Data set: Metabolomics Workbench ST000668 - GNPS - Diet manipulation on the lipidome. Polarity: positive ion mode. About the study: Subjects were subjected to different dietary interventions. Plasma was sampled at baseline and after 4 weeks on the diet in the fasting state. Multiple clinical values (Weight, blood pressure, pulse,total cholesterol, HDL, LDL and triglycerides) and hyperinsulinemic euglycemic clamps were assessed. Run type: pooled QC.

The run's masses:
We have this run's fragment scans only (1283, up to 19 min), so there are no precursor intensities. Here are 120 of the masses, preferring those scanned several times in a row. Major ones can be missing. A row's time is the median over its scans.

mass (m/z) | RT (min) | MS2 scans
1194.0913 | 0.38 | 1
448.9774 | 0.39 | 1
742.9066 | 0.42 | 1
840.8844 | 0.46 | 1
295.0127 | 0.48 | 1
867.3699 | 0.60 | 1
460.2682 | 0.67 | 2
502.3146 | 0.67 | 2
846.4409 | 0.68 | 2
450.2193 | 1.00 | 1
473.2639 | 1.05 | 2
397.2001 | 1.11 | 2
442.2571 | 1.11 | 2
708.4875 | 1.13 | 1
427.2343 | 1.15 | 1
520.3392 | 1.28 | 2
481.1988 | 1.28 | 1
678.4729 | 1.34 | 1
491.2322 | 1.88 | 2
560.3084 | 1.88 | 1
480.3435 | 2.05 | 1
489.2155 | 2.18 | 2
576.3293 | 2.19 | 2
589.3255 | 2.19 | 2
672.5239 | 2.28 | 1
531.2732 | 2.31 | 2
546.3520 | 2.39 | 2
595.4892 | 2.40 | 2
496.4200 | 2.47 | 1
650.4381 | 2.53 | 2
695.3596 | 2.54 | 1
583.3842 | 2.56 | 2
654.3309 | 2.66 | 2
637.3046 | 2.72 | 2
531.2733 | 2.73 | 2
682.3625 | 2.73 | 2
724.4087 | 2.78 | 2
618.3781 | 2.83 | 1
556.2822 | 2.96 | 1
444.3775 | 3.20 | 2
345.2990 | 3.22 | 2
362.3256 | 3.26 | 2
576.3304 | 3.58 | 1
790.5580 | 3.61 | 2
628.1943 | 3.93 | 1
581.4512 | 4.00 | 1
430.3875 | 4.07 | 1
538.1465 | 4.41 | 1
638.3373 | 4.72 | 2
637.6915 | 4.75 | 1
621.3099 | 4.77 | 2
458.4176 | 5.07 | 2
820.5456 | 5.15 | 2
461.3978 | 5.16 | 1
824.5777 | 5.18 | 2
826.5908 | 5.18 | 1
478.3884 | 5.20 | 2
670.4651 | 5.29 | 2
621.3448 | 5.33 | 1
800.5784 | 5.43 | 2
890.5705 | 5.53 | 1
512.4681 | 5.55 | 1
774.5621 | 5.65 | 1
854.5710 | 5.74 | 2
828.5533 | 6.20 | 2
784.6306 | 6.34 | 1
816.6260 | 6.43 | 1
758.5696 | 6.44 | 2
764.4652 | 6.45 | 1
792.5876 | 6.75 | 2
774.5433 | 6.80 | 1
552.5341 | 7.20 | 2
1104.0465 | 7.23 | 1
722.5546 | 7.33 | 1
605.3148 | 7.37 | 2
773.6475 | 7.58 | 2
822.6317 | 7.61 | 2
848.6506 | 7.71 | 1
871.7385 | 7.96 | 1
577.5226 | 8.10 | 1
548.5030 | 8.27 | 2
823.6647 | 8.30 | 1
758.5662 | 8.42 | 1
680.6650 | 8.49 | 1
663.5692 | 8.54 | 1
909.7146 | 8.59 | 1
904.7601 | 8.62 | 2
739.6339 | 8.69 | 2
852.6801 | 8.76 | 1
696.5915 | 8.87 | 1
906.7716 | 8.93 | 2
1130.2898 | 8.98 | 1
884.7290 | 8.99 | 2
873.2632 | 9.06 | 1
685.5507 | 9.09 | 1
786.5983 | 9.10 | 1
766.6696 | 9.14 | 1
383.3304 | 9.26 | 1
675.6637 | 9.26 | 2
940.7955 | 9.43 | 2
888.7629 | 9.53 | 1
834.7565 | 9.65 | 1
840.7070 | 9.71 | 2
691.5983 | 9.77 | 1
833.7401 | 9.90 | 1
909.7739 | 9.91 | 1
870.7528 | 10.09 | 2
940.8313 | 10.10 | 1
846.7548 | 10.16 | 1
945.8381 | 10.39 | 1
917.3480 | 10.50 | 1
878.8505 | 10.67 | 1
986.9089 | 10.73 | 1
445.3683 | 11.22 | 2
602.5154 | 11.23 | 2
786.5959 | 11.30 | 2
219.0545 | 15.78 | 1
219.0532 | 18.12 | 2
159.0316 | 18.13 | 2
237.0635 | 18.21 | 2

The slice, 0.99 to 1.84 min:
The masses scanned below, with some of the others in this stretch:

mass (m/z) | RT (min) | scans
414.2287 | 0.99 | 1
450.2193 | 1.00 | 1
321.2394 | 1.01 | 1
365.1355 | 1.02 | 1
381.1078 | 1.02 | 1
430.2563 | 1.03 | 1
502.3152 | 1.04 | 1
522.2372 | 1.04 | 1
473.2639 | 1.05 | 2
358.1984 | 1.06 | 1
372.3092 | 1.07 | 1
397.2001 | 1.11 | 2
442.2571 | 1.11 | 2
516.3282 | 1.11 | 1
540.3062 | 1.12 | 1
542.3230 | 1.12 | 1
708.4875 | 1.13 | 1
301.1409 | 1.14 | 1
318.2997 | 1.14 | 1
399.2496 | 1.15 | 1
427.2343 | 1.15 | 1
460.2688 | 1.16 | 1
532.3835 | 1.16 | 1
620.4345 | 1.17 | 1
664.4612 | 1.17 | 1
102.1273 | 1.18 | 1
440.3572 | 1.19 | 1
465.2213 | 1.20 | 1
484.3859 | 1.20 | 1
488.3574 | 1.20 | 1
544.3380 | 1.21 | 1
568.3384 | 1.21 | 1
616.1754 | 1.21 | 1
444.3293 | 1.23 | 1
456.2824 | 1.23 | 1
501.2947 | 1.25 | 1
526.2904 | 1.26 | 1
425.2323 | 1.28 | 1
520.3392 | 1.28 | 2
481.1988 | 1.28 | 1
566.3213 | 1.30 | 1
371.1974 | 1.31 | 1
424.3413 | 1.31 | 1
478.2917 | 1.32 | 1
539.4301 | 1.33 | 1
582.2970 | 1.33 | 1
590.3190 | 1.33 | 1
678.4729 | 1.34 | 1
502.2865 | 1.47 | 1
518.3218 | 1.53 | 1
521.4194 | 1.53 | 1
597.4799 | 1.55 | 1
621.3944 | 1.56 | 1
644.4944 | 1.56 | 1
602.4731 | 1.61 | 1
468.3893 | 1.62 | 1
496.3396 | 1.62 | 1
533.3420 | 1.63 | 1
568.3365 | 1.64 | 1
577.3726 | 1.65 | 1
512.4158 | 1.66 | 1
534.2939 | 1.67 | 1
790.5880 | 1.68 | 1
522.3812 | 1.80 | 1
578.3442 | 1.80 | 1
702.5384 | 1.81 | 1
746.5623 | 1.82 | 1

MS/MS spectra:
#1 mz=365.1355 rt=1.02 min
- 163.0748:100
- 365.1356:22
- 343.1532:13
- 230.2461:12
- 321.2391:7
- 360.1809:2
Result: [M+Na]+ of C20H22O5; best candidate, uncertain: Di(propylene glycol) dibenzoate, CC(COCC(C)OC(=O)c1ccccc1)OC(=O)c1ccccc1. Another ion of the same compound would help confirm this. Confidence 0.64.

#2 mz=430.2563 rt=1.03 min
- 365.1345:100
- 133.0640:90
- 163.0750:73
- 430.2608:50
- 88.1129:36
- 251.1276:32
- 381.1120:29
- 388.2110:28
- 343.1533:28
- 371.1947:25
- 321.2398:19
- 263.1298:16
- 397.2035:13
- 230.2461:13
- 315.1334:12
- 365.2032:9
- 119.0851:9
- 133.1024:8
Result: Precursor loses C3H6 to 388.2110. Small ions: 119.0851 C9H11+, 88.1129 C5H14N+.

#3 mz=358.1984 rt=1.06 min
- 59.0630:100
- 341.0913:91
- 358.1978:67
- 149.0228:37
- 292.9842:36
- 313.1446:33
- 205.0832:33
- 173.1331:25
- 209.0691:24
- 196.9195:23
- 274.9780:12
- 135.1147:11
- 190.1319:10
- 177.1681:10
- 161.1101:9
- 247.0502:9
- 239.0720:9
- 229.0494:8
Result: Small ions: 173.1331 C13H17+.

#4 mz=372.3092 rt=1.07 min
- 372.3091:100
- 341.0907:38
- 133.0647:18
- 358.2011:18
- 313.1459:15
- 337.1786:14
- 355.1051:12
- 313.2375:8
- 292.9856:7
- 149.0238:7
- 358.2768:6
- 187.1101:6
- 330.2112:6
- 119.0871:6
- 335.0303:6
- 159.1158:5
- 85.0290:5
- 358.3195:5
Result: Precursor loses C3H9N to 313.2375. Small ions: 85.0290 C4H5O2+.

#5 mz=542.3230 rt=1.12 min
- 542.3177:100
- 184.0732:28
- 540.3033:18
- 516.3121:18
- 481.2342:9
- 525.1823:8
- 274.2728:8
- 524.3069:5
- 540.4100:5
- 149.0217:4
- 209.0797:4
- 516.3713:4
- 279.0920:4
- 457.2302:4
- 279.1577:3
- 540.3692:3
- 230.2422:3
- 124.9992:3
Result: Candidate ion formulas, none certain: C26H50NNaO7P+, score 0.18.

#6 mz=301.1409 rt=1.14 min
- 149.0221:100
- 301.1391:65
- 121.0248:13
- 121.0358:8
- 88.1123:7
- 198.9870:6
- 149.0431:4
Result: Likely formula C16H22O4 ([M+Na]+, ion C16H22NaO4+). This scan alone may not settle the call. Confidence 0.71.
Ranked candidates for C16H22O4 [M+Na]+: Dibutyl phthalate, CCCCOC(=O)c1ccccc1C(=O)OCCCC, p=0.28; Diisobutyl phthalate, CC(C)COC(=O)c1ccccc1C(=O)OCC(C)C, p=0.06; other, p=0.66

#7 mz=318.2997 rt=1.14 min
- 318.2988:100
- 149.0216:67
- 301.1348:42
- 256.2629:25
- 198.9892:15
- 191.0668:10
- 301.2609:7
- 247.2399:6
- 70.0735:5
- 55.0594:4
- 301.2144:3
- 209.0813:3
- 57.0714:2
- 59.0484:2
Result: Tentative composition C18H40NO3+. This scan alone may not settle the call.

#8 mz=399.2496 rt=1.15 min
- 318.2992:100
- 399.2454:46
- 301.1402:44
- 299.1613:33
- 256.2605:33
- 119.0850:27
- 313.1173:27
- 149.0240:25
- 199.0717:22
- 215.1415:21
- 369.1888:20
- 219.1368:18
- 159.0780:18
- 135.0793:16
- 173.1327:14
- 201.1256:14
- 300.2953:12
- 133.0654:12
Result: Ion formula C18H40O7P+; adduct and structure open. This scan alone may not settle the call.

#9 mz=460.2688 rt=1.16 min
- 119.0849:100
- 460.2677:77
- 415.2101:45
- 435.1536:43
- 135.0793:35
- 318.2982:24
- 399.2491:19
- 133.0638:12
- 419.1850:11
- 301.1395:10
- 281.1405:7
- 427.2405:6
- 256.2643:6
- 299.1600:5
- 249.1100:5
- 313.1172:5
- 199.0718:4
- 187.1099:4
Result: Precursor loses C2H7N to 415.2101. Small ions: 119.0849 C9H11+.

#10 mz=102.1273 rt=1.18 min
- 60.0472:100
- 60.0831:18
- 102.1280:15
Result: Tentative composition C6H16N+. Some main peaks are unassigned, so the spectrum may be mixed.

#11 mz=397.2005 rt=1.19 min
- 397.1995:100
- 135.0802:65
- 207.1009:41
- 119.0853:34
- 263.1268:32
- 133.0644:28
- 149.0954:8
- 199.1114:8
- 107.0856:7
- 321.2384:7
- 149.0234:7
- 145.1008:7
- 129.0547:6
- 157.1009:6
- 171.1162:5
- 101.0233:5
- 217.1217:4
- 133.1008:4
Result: Tentative composition C24H29O5+. Confidence 0.58.
Ranked candidates for C24H30O6 [M+H-H2O]+: Dimethyldibenzylidene sorbitol, Cc1ccc(C2OC3COC(c4ccc(C)c(C)c4)OC3C(C(O)CO)O2)cc1C, p=0.10; Cc1cc(C)cc(C2OC3COC(c4cc(C)cc(C)c4)OC3C(C(O)CO)O2)c1, p=0.03; other, p=0.87

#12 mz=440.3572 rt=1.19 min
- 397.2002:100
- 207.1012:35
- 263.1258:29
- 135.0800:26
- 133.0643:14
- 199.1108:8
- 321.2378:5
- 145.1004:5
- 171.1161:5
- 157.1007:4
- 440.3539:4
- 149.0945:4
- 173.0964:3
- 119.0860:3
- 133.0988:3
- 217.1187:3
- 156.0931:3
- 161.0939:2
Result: Likely formula C22H46O7 ([M+NH4]+, ion C22H50NO7+). Some main peaks are unassigned, so the spectrum may be mixed.

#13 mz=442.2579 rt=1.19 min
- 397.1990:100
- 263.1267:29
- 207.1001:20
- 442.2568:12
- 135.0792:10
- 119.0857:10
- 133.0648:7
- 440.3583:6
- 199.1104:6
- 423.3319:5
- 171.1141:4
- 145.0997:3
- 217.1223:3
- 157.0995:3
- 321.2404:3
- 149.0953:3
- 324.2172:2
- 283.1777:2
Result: Precursor loses C2H7N to 397.1990. Small ions: 119.0857 C9H11+.

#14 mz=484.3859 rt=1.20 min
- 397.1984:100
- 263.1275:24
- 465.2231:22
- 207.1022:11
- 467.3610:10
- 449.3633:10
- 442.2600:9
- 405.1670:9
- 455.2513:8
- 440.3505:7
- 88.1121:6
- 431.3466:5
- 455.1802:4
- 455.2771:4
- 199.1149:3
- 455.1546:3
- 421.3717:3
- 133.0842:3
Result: Precursor loses NH3 to 467.3610. Small ions: 88.1121 C5H14N+.

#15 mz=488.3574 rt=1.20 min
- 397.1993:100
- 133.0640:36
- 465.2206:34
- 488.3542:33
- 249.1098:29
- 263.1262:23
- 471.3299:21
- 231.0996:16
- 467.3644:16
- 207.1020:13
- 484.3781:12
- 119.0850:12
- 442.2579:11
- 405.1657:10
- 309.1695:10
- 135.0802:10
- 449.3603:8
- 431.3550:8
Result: Tentative composition C26H50NO7+. This spectrum alone may not be enough to confirm it.

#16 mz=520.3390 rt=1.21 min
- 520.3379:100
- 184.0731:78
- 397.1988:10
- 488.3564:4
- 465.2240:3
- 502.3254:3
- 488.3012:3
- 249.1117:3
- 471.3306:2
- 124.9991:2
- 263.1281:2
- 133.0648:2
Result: Likely formula C26H50NO7P ([M+H]+, ion C26H51NO7P+). Confidence 0.80.

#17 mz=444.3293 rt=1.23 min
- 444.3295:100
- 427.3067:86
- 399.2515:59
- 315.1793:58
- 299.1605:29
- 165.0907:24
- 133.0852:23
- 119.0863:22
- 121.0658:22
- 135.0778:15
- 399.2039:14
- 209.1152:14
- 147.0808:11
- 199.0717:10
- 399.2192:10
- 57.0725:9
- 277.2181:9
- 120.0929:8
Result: Tentative composition C24H46NO6+. This spectrum alone may not be enough to confirm it. Confidence 0.65.
Ranked candidates for C24H42O6 [M+NH4]+: CC(C)(C)CC(C)(C)c1ccc(OCCOCCOCCOCCOCCO)cc1, p=0.47; other, p=0.53

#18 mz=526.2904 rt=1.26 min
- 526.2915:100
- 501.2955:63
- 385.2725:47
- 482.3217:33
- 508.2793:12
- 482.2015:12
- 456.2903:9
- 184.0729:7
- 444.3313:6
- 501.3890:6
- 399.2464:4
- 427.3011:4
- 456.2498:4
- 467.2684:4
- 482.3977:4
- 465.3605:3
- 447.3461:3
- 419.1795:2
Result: Tentative composition C27H45NO7P+.

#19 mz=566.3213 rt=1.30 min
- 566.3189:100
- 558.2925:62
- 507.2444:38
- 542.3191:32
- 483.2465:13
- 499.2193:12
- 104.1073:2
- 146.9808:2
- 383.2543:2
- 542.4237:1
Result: Ion formula C28H50NNaO7P+; adduct and structure open.

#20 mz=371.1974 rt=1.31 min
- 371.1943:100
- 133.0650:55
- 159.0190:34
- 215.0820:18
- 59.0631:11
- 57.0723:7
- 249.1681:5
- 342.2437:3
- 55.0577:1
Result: Candidate ion formulas, none certain: C21H27N2O4+, score 0.25.

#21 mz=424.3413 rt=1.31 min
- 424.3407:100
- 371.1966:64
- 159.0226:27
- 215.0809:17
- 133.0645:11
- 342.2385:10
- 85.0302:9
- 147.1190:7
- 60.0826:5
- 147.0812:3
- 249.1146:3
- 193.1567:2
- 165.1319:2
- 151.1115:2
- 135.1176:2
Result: Ion formula C25H46NO4+; adduct and structure open. This scan alone may not settle the call.

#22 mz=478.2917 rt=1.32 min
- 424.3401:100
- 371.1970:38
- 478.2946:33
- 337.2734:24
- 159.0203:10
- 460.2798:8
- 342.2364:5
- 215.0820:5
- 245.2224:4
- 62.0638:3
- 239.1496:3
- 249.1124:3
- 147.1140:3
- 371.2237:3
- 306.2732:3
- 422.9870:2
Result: Ion formula C23H45NO7P+; adduct and structure open.

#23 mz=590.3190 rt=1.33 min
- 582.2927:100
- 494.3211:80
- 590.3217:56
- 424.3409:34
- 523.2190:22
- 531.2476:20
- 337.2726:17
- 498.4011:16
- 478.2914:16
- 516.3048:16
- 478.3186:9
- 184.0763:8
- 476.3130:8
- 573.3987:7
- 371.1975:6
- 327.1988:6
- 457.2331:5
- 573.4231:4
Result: Tentative composition C30H50NNaO7P+. This scan alone may not settle the call.

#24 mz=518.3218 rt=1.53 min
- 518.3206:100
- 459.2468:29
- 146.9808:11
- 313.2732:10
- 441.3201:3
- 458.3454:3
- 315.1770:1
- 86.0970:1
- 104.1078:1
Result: Tentatively the lipid LPC 16:0 (C24H50NO7P, [M+Na]+). Confidence 0.63.

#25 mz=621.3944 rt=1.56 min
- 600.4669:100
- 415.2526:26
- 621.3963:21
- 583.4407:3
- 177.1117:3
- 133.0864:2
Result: Tentative composition C30H62KO10+. Another ion of the same compound would help confirm this. Some main peaks are unassigned, so the spectrum may be mixed.

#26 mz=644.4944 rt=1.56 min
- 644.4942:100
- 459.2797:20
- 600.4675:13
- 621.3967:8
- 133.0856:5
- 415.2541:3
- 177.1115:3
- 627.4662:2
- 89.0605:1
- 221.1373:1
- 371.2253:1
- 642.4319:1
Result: Likely formula C32H66O11 ([M+NH4]+, ion C32H70NO11+). Confidence 0.79.
Ranked candidates for C32H66O11 [M+NH4]+: CCCCCCCCCCCCOCCOCCOCCOCCOCCOCCOCCOCCOCCOCCO, p=0.49; other, p=0.51

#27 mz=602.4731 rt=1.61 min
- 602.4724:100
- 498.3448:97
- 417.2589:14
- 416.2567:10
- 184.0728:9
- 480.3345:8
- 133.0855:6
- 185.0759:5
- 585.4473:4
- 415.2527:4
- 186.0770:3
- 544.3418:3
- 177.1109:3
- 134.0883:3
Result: Tentative composition C30H66NO10+. What was isolated is the M+2 isotope of that ion.

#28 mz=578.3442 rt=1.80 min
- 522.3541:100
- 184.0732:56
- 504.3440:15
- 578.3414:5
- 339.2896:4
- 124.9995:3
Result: Tentatively the lipid PC 20:2;O (C28H52NO9P, [M+H]+). Confidence 0.55.

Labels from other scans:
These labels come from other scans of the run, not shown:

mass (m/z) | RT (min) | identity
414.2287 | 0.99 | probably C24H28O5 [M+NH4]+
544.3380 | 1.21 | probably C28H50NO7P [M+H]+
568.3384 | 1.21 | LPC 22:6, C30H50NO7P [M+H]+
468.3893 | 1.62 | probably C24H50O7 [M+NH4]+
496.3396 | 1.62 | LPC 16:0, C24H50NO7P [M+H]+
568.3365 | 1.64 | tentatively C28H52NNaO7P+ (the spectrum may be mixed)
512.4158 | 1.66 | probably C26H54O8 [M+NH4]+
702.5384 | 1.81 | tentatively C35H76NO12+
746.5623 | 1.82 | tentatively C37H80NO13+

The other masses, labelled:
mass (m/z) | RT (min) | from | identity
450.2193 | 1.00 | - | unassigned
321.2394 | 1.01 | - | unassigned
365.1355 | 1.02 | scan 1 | tentatively Di(propylene glycol) dibenzoate, C20H22O5 [M+Na]+, usually a lab contaminant
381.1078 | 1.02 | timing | probably [M+K]+ of the molecule that gives 365.1355 (tentatively Di(propylene glycol) dibenzoate), usually a lab contaminant
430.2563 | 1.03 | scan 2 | unassigned
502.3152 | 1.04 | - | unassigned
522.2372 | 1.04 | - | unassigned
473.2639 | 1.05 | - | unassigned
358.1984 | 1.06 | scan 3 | unassigned
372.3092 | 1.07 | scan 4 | unassigned
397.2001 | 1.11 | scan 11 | tentatively C24H29O5+
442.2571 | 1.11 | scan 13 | unassigned
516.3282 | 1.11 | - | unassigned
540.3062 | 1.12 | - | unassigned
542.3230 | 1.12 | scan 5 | unassigned
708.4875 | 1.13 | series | likely a PEG-type polymer or detergent, one of a series 44.026 Da apart in neutral mass
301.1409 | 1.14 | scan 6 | probably C16H22O4 [M+Na]+
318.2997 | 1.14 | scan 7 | tentatively C18H40NO3+
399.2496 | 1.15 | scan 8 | probably C18H40O7P+
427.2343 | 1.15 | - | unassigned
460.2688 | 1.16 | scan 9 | unassigned
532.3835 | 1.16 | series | likely a PEG-type polymer or detergent, one of a series 44.026 Da apart in neutral mass
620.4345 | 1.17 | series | likely a PEG-type polymer or detergent, one of a series 44.026 Da apart in neutral mass
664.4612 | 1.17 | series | likely a PEG-type polymer or detergent, one of a series 44.026 Da apart in neutral mass
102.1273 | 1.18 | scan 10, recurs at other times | tentatively C6H16N+ (the spectrum may be mixed) (perhaps background, or a peak's tail)
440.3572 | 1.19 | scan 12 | probably C22H46O7 [M+NH4]+ (the spectrum may be mixed)
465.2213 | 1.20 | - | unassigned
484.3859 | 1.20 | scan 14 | unassigned
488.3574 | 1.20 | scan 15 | tentatively C26H50NO7+, in a PEG-type series, so probably a contaminant
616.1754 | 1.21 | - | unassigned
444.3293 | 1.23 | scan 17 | tentatively C24H46NO6+, in a PEG-type series, so probably a contaminant
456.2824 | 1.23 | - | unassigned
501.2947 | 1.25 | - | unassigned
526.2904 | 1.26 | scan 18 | tentatively C27H45NO7P+
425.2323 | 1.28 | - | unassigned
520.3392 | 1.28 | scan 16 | probably C26H50NO7P [M+H]+
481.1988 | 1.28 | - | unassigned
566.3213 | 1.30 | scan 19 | probably C28H50NNaO7P+
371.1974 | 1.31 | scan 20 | unassigned
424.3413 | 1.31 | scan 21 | probably C25H46NO4+
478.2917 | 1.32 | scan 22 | probably C23H45NO7P+
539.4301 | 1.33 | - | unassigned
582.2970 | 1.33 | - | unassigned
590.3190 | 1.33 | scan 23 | tentatively C30H50NNaO7P+
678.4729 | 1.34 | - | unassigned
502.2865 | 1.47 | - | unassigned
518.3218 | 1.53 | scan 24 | tentatively LPC 16:0, C24H50NO7P [M+Na]+
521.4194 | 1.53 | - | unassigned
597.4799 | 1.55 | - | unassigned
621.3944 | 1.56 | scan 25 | tentatively C30H62KO10+ (the spectrum may be mixed)
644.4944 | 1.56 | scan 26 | probably C32H66O11 [M+NH4]+
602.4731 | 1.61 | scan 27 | perhaps an isotope peak of C30H66NO10+
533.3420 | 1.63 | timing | probably [M+K]+ of the molecule that gives 512.4158 (C26H54O8)
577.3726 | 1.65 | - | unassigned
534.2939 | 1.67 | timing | probably [M+K]+ of the molecule that gives 496.3396 (LPC 16:0)
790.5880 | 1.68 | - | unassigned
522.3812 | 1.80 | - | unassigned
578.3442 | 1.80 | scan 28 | tentatively PC 20:2;O, C28H52NO9P [M+H]+

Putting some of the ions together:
- At 1.02 min, 2 masses probably come from one molecule, tentatively Di(propylene glycol) dibenzoate (C20H22O5), usually a lab contaminant: 365.1355 [M+Na]+ and 381.1078 [M+K]+.
- At 1.62 min, 2 masses probably come from one molecule, LPC 16:0 (C24H50NO7P): 496.3396 [M+H]+ and 534.2939 [M+K]+.
- At 1.66 min, 2 masses probably come from one molecule, C26H54O8: 512.4158 [M+NH4]+ and 533.3420 [M+K]+.